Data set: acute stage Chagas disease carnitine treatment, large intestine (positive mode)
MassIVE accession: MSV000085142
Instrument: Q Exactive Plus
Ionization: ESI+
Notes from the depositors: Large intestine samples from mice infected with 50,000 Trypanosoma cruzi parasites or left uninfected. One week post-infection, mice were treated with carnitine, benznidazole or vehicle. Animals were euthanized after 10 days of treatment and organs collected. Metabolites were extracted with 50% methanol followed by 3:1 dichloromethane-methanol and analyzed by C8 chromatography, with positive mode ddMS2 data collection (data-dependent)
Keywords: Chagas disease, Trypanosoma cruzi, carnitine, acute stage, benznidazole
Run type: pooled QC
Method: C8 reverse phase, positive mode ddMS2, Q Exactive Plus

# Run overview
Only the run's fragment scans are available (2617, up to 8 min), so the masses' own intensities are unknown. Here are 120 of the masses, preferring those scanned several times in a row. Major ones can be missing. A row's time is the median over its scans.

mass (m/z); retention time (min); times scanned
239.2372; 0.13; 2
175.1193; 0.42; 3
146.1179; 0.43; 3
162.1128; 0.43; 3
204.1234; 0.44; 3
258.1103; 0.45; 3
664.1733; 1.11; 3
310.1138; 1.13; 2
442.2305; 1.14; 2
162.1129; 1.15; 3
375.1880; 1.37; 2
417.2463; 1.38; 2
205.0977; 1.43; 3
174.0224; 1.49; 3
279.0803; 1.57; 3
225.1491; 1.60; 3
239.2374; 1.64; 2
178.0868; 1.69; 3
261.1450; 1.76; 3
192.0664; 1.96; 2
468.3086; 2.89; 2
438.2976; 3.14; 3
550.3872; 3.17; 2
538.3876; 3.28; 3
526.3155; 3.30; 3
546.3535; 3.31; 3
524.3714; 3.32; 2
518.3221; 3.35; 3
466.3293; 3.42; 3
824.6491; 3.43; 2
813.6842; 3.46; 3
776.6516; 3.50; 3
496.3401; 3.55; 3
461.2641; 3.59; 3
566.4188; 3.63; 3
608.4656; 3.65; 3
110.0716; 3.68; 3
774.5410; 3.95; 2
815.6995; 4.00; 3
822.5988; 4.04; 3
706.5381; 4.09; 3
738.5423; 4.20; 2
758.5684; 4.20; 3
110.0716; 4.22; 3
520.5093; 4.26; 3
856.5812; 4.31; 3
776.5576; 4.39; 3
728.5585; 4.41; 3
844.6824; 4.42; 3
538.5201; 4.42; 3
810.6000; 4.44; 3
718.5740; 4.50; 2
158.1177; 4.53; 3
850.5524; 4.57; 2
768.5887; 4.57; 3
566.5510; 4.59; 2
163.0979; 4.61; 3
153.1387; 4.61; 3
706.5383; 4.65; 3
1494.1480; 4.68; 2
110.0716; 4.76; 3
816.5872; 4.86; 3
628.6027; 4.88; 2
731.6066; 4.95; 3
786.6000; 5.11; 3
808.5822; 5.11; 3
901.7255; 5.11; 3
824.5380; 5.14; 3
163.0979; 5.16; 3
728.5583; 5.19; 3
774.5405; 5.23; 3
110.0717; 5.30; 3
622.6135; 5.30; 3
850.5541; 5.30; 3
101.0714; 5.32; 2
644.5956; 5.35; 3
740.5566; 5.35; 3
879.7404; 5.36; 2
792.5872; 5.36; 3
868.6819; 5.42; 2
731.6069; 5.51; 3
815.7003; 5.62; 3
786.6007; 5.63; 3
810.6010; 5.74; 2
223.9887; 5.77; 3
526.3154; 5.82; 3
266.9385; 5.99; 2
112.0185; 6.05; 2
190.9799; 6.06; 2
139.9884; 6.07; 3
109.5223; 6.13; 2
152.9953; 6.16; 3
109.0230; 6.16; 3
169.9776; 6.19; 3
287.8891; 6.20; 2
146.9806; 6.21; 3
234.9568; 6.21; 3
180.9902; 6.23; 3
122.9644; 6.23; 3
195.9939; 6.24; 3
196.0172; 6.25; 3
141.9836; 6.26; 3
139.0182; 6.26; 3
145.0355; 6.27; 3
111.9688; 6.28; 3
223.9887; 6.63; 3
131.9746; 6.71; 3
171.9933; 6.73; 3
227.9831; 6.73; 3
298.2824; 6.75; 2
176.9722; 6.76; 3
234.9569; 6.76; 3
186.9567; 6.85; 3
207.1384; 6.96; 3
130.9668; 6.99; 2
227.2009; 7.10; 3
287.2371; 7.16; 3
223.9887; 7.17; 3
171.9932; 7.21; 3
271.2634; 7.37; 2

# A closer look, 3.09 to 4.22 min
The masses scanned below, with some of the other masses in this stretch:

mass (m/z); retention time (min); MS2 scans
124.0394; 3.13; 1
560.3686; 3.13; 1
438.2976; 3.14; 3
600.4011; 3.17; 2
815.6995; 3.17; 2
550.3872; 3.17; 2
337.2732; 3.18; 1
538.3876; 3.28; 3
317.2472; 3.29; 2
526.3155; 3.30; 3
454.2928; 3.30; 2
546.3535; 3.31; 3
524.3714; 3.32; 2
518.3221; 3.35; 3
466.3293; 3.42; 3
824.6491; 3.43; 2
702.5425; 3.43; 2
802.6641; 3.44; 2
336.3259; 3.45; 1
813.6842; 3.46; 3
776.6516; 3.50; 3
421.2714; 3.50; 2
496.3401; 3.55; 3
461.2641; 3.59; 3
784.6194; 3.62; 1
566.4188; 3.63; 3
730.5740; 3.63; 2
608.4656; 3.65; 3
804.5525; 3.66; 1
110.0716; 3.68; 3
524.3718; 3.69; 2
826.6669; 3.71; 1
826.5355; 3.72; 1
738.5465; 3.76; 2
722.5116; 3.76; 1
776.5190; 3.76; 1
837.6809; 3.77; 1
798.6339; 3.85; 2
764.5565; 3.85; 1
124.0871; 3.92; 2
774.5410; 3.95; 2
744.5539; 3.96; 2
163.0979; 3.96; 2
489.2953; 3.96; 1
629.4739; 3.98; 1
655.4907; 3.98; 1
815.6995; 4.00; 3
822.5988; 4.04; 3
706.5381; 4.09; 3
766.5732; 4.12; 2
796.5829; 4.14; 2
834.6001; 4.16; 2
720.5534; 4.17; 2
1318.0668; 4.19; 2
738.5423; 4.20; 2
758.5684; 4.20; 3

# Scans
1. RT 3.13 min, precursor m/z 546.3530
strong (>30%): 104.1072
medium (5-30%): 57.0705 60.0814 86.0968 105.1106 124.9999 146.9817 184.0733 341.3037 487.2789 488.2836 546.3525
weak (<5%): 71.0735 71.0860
Ion formula C26H54NNaO7P+; adduct and structure open. (p = 1.00). Likely class: Glycerophospholipids.
Peak assignments:
57.0705 = C4H9+
60.0814 = C3H10N+
71.0860 = C5H11+
86.0968 = C5H12N+
104.1072 = C5H14NO+
146.9817 = C2H5NaO4P+
487.2789 = C23H45NaO7P+
546.3525 = C26H54NNaO7P+ (precursor)

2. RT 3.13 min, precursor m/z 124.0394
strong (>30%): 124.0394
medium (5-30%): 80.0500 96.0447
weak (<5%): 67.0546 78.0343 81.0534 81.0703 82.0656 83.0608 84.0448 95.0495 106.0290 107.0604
[M+H]+ of C6H5NO2. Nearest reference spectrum nicotinic acid, O=C(O)c1cccnc1; the fit is partial, so an isomer is as likely. Ambiguous: Isonicotinic acid (O=C(O)c1ccncc1) fits too. (Pyridines and derivatives).
Peak assignments:
78.0343 = C5H4N+
80.0500 = C5H6N+
96.0447 = C5H6NO+
124.0394 = C6H6NO2+ (precursor)

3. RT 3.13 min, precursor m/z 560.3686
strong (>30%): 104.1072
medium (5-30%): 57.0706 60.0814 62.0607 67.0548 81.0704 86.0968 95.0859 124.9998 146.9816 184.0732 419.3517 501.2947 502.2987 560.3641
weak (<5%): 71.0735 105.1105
Ion formula C27H56NNaO7P+; adduct and structure open. (p = 0.91). Likely class: Glycerophospholipids. Another ion of the same compound would help confirm this.
Peak assignments:
57.0706 = C4H9+
60.0814 = C3H10N+
62.0607 = C2H8NO+
67.0548 = C5H7+
81.0704 = C6H9+
86.0968 = C5H12N+
95.0859 = C7H11+
104.1072 = C5H14NO+
146.9816 = C2H5NaO4P+
419.3517 = C25H48NaO3+
501.2947 = C24H47NaO7P+
560.3641 = C27H56NNaO7P+ (precursor)

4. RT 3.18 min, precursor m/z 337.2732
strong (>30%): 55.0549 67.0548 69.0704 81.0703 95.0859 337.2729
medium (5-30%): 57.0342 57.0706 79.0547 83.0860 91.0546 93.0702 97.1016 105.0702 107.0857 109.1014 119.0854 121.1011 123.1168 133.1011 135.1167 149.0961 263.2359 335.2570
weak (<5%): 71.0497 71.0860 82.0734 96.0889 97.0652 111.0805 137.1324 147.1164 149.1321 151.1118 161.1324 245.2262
Lipid MG 18:2 (C21H38O4, [M+H-H2O]+); chains and positions are not fixed. (p = 0.91).
Peak assignments:
55.0549 = C4H7+
57.0342 = C3H5O+
57.0706 = C4H9+
67.0548 = C5H7+
69.0704 = C5H9+
71.0497 = C4H7O+
71.0860 = C5H11+
79.0547 = C6H7+
81.0703 = C6H9+
83.0860 = C6H11+
91.0546 = C7H7+
93.0702 = C7H9+
95.0859 = C7H11+
97.0652 = C6H9O+
97.1016 = C7H13+
105.0702 = C8H9+
107.0857 = C8H11+
109.1014 = C8H13+
111.0805 = C7H11O+
119.0854 = C9H11+
121.1011 = C9H13+
123.1168 = C9H15+
133.1011 = C10H13+
135.1167 = C10H15+
137.1324 = C10H17+
147.1164 = C11H15+
149.0961 = C10H13O+
149.1321 = C11H17+
151.1118 = C10H15O+
161.1324 = C12H17+
245.2262 = C18H29+
337.2729 = C21H37O3+ (precursor)

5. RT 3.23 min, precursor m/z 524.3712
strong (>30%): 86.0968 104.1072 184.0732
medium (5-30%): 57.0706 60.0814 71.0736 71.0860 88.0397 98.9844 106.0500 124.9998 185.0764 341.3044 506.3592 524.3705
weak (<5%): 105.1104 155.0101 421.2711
lysophosphatidylcholine; LPC 18:0; C26H54NO7P; [M+H]+.
Peak assignments:
57.0706 = C4H9+
60.0814 = C3H10N+
71.0860 = C5H11+
86.0968 = C5H12N+
88.0397 = C3H6NO2+
98.9844 = H4O4P+
104.1072 = C5H14NO+
106.0500 = C3H8NO3+
124.9998 = C2H6O4P+
155.0101 = C3H8O5P+
184.0732 = C5H15NO4P+
341.3044 = C21H41O3+
421.2711 = C21H42O6P+
524.3705 = C26H55NO7P+ (precursor)

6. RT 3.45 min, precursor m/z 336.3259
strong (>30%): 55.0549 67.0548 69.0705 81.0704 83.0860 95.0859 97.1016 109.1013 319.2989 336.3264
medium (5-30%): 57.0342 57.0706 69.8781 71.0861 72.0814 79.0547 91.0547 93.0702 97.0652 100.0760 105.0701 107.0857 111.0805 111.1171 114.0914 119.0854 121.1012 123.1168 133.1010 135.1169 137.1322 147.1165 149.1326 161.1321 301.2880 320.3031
Ion formula C22H42NO+; adduct and structure open. (p = 0.99).
Peak assignments:
55.0549 = C4H7+
57.0342 = C3H5O+
57.0706 = C4H9+
67.0548 = C5H7+
69.0705 = C5H9+
71.0861 = C5H11+
72.0814 = C4H10N+
79.0547 = C6H7+
81.0704 = C6H9+
83.0860 = C6H11+
91.0547 = C7H7+
93.0702 = C7H9+
95.0859 = C7H11+
97.0652 = C6H9O+
97.1016 = C7H13+
100.0760 = C5H10NO+
105.0701 = C8H9+
107.0857 = C8H11+
109.1013 = C8H13+
111.0805 = C7H11O+
111.1171 = C8H15+
114.0914 = C6H12NO+
119.0854 = C9H11+
121.1012 = C9H13+
123.1168 = C9H15+
133.1010 = C10H13+
135.1169 = C10H15+
137.1322 = C10H17+
147.1165 = C11H15+
149.1326 = C11H17+
161.1321 = C12H17+
319.2989 = C22H39O+
336.3264 = C22H42NO+ (precursor)

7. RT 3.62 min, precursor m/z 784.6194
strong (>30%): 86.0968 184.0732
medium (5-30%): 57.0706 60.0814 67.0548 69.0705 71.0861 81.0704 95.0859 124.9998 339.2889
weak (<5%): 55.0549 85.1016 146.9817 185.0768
Ion C45H87NO7P+, likely [M+H]+ of C45H86NO7P; structure open. (p = 0.89). Likely class: Glycerophospholipids.
Peak assignments:
55.0549 = C4H7+
57.0706 = C4H9+
60.0814 = C3H10N+
67.0548 = C5H7+
69.0705 = C5H9+
71.0861 = C5H11+
81.0704 = C6H9+
85.1016 = C6H13+
86.0968 = C5H12N+
95.0859 = C7H11+
124.9998 = C2H6O4P+
184.0732 = C5H15NO4P+
339.2889 = C21H39O3+

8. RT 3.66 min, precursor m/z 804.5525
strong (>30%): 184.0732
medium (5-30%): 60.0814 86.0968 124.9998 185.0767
phosphatidylcholine; PC 38:7; C46H78NO8P; [M+H]+.
Peak assignments:
60.0814 = C3H10N+
86.0968 = C5H12N+
124.9998 = C2H6O4P+
184.0732 = C5H15NO4P+

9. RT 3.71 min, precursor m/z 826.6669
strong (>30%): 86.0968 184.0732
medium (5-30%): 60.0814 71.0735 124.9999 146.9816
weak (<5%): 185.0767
Tentative composition C46H94NNaO7P+. (p = 0.82). Likely class: Glycerophospholipids. Another ion of the same compound would help confirm this.
Peak assignments:
60.0814 = C3H10N+
86.0968 = C5H12N+
146.9816 = C2H5NaO4P+

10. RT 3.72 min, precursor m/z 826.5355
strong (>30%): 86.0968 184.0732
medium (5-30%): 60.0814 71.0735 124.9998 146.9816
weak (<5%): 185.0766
Comes out with scan 8, and the two masses fit one molecule, C46H78NO8P, as [M+H]+ there and [M+Na]+ here. That would make the ion C46H78NNaO8P+.
Peak assignments:
60.0814 = C3H10N+
86.0968 = C5H12N+
146.9816 = C2H5NaO4P+

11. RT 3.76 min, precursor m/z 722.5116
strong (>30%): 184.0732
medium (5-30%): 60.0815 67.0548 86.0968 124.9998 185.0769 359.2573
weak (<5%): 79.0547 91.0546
Tentative composition C41H73NO7P+. (p = 0.87). Likely class: Glycerophospholipids.
Peak assignments:
60.0815 = C3H10N+
67.0548 = C5H7+
79.0547 = C6H7+
86.0968 = C5H12N+
91.0546 = C7H7+
124.9998 = C2H6O4P+
184.0732 = C5H15NO4P+
359.2573 = C23H35O3+

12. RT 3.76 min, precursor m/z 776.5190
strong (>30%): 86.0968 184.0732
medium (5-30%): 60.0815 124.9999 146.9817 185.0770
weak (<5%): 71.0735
Ion formula C42H76NNaO8P+; adduct and structure open. (p = 0.99). Likely class: Glycerophospholipids.
Peak assignments:
60.0815 = C3H10N+
86.0968 = C5H12N+
146.9817 = C2H5NaO4P+

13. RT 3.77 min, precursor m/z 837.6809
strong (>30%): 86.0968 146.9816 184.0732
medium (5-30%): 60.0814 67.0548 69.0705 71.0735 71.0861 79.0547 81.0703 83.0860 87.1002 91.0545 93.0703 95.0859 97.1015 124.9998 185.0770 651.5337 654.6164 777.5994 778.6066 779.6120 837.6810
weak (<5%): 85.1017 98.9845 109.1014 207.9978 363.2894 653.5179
Tentative composition C47H95N2NaO6P+. This scan alone may not settle the call. (p = 0.80).
Peak assignments:
60.0814 = C3H10N+
67.0548 = C5H7+
69.0705 = C5H9+
71.0861 = C5H11+
79.0547 = C6H7+
81.0703 = C6H9+
83.0860 = C6H11+
85.1017 = C6H13+
86.0968 = C5H12N+
91.0545 = C7H7+
93.0703 = C7H9+
95.0859 = C7H11+
97.1015 = C7H13+
109.1014 = C8H13+
146.9816 = C2H5NaO4P+
207.9978 = C3H8NNaO6P+
654.6164 = C42H81NNaO2+
778.6066 = C44H86NNaO6P+
837.6810 = C47H95N2NaO6P+ (precursor)

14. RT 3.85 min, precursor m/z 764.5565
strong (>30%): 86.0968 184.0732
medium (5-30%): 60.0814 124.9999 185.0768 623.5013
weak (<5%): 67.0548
Probably PC O-36:6, C44H78NO7P, as [M+H]+. (p = 0.87).
Peak assignments:
60.0814 = C3H10N+
67.0548 = C5H7+
86.0968 = C5H12N+
124.9999 = C2H6O4P+
184.0732 = C5H15NO4P+
623.5013 = C34H72O7P+

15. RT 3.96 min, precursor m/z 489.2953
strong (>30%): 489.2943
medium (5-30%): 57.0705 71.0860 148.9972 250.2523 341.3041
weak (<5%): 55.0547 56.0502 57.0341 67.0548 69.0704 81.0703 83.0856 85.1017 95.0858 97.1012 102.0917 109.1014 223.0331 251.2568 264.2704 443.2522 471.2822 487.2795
Ion C23H47NaO7P+, likely [M+Na]+ of C23H47O7P; structure open. (p = 0.98). Likely class: Glycerophospholipids.
Peak assignments:
55.0547 = C4H7+
57.0341 = C3H5O+
57.0705 = C4H9+
67.0548 = C5H7+
69.0704 = C5H9+
71.0860 = C5H11+
81.0703 = C6H9+
83.0856 = C6H11+
85.1017 = C6H13+
95.0858 = C7H11+
97.1012 = C7H13+
109.1014 = C8H13+
148.9972 = C2H7NaO4P+
489.2943 = C23H47NaO7P+ (precursor)
Chance of each structure for C23H47O7P [M+Na]+:
CCCCCCCCCCCCCCCCCC(=O)OCC(O)COP(=O)(OC)OC (in silico) 17%
CCCCCCCCCCCCCCCCCC(=O)OCC(O)COP(=O)(O)OCC (in silico) 5%
none of these 78%

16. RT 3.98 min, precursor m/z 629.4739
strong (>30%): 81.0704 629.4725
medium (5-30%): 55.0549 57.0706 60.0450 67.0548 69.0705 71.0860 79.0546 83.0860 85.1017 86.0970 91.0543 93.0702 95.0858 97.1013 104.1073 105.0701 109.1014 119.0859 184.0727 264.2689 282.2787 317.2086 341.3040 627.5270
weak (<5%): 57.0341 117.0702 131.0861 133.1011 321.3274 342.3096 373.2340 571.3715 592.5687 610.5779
Small ions: 133.1011 C10H13+, 131.0861 C10H11+, 119.0859 C9H11+, 117.0702 C9H9+, 109.1014 C8H13+, 105.0701 C8H9+, 104.1073 C5H14NO+, 97.1013 C7H13+, 95.0858 C7H11+, 93.0702 C7H9+, 91.0543 C7H7+, 86.0970 C5H12N+, 85.1017 C6H13+, 83.0860 C6H11+, 81.0704 C6H9+, 79.0546 C6H7+, 71.0860 C5H11+, 69.0705 C5H9+, 67.0548 C5H7+, 60.0450 C2H6NO+, 57.0706 C4H9+, 57.0341 C3H5O+, 55.0549 C4H7+. Ranked ion formulas (unconfirmed): C34H65N2O8+ 0.17. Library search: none.

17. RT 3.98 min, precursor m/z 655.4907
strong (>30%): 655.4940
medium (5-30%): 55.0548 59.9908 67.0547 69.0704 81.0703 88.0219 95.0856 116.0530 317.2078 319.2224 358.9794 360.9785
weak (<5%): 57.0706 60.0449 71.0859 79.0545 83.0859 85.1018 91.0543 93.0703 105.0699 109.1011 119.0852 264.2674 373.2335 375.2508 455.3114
Ion formula C39H68NaO6+; adduct and structure open. Another ion of the same compound would help confirm this.

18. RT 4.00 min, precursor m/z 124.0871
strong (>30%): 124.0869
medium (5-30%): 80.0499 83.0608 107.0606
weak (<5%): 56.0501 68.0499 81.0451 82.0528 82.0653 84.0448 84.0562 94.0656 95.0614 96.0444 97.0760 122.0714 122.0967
Ion formula C6H10N3+; adduct and structure open. (p = 1.00). Likely class: Diazines.
Peak assignments:
56.0501 = C3H6N+
68.0499 = C4H6N+
80.0499 = C5H6N+
81.0451 = C4H5N2+
82.0653 = C5H8N+
83.0608 = C4H7N2+
84.0562 = C3H6N3+
95.0614 = C5H7N2+
97.0760 = C5H9N2+
107.0606 = C6H7N2+
124.0869 = C6H10N3+ (precursor)

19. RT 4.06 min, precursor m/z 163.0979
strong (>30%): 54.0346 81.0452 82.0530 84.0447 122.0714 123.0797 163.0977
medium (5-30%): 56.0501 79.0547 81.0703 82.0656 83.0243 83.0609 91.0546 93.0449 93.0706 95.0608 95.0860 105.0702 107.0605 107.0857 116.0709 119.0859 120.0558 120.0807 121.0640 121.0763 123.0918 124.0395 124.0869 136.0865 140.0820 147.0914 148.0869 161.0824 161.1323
Ion formula C8H11N4+; adduct and structure open. (p = 1.00).
Peak assignments:
54.0346 = C3H4N+
56.0501 = C3H6N+
79.0547 = C6H7+
81.0452 = C4H5N2+
81.0703 = C6H9+
82.0656 = C5H8N+
83.0609 = C4H7N2+
93.0449 = C5H5N2+
95.0608 = C5H7N2+
107.0605 = C6H7N2+
120.0558 = C6H6N3+
121.0640 = C6H7N3+•
121.0763 = C7H9N2+
122.0714 = C6H8N3+
123.0797 = C6H9N3+•
123.0918 = C7H11N2+
124.0869 = C6H10N3+
136.0865 = C7H10N3+
163.0977 = C8H11N4+ (precursor)

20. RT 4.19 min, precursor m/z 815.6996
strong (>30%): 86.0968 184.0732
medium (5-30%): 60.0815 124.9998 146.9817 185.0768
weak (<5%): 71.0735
Lipid SM 42:1;O2 (C47H95N2O6P, [M+H]+); chains and positions are not fixed. (p = 0.94).
Peak assignments:
60.0815 = C3H10N+
86.0968 = C5H12N+
124.9998 = C2H6O4P+
184.0732 = C5H15NO4P+

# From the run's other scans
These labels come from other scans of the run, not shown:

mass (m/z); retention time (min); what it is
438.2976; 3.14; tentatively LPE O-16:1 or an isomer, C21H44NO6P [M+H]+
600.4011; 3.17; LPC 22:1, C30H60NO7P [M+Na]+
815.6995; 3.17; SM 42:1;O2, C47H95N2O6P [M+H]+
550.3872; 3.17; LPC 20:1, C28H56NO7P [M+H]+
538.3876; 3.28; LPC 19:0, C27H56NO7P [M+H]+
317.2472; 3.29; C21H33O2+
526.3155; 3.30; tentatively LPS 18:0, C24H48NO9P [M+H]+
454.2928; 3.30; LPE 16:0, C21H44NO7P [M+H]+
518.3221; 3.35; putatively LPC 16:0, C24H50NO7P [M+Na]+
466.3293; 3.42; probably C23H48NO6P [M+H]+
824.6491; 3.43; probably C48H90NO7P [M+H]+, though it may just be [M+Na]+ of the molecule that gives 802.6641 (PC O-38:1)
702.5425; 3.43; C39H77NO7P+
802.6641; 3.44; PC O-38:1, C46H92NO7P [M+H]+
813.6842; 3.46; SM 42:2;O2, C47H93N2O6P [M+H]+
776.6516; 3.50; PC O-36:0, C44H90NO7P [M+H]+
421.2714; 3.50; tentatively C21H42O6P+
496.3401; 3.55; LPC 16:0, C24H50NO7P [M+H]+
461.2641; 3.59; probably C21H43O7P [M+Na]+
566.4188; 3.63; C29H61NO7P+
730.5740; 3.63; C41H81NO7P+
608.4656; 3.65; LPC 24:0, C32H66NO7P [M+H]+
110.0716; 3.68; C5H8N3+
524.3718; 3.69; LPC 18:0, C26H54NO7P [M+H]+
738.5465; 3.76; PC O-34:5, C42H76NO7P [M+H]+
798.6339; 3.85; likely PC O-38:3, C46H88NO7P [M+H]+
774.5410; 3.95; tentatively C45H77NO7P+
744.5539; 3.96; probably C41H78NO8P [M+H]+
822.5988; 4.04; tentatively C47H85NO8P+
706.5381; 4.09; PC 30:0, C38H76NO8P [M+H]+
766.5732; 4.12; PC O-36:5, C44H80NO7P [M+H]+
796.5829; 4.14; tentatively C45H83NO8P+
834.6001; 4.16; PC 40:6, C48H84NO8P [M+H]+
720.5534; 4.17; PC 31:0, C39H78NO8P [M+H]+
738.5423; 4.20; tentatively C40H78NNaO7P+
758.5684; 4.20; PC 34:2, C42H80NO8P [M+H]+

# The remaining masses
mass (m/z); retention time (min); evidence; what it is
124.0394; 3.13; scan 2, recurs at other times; tentatively nicotinic acid or an isomer, C6H5NO2 [M+H]+ (perhaps background, or a peak's tail)
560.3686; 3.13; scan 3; probably C27H56NNaO7P+
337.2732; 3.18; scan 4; MG 18:2, C21H38O4 [M+H-H2O]+
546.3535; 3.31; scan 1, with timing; probably [M+Na]+ of the molecule that gives 524.3714 (LPC 18:0)
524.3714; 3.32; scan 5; LPC 18:0, C26H54NO7P [M+H]+
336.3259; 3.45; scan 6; C22H42NO+
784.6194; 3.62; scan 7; probably C45H86NO7P [M+H]+
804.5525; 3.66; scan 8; PC 38:7, C46H78NO8P [M+H]+
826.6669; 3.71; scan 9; tentatively C46H94NNaO7P+
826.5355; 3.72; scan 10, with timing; probably [M+Na]+ of the molecule that gives 804.5525 (PC 38:7)
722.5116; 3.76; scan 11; tentatively C41H73NO7P+
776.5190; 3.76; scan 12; C42H76NNaO8P+
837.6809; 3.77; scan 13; tentatively C47H95N2NaO6P+
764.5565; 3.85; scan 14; likely PC O-36:6, C44H78NO7P [M+H]+
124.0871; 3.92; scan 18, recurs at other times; C6H10N3+ (perhaps background, or a peak's tail)
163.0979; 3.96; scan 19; C8H11N4+
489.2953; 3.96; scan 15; probably C23H47O7P [M+Na]+
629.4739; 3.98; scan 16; unknown
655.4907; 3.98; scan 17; probably C39H68NaO6+
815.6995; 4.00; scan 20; SM 42:1;O2, C47H95N2O6P [M+H]+
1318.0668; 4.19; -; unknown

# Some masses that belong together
- At 3.32 min, 2 masses probably come from one molecule, LPC 18:0 (C26H54NO7P): 524.3714 [M+H]+ and 546.3535 [M+Na]+.
- At 3.66 min, 2 masses probably come from one molecule, PC 38:7 (C46H78NO8P): 804.5525 [M+H]+ and 826.5355 [M+Na]+.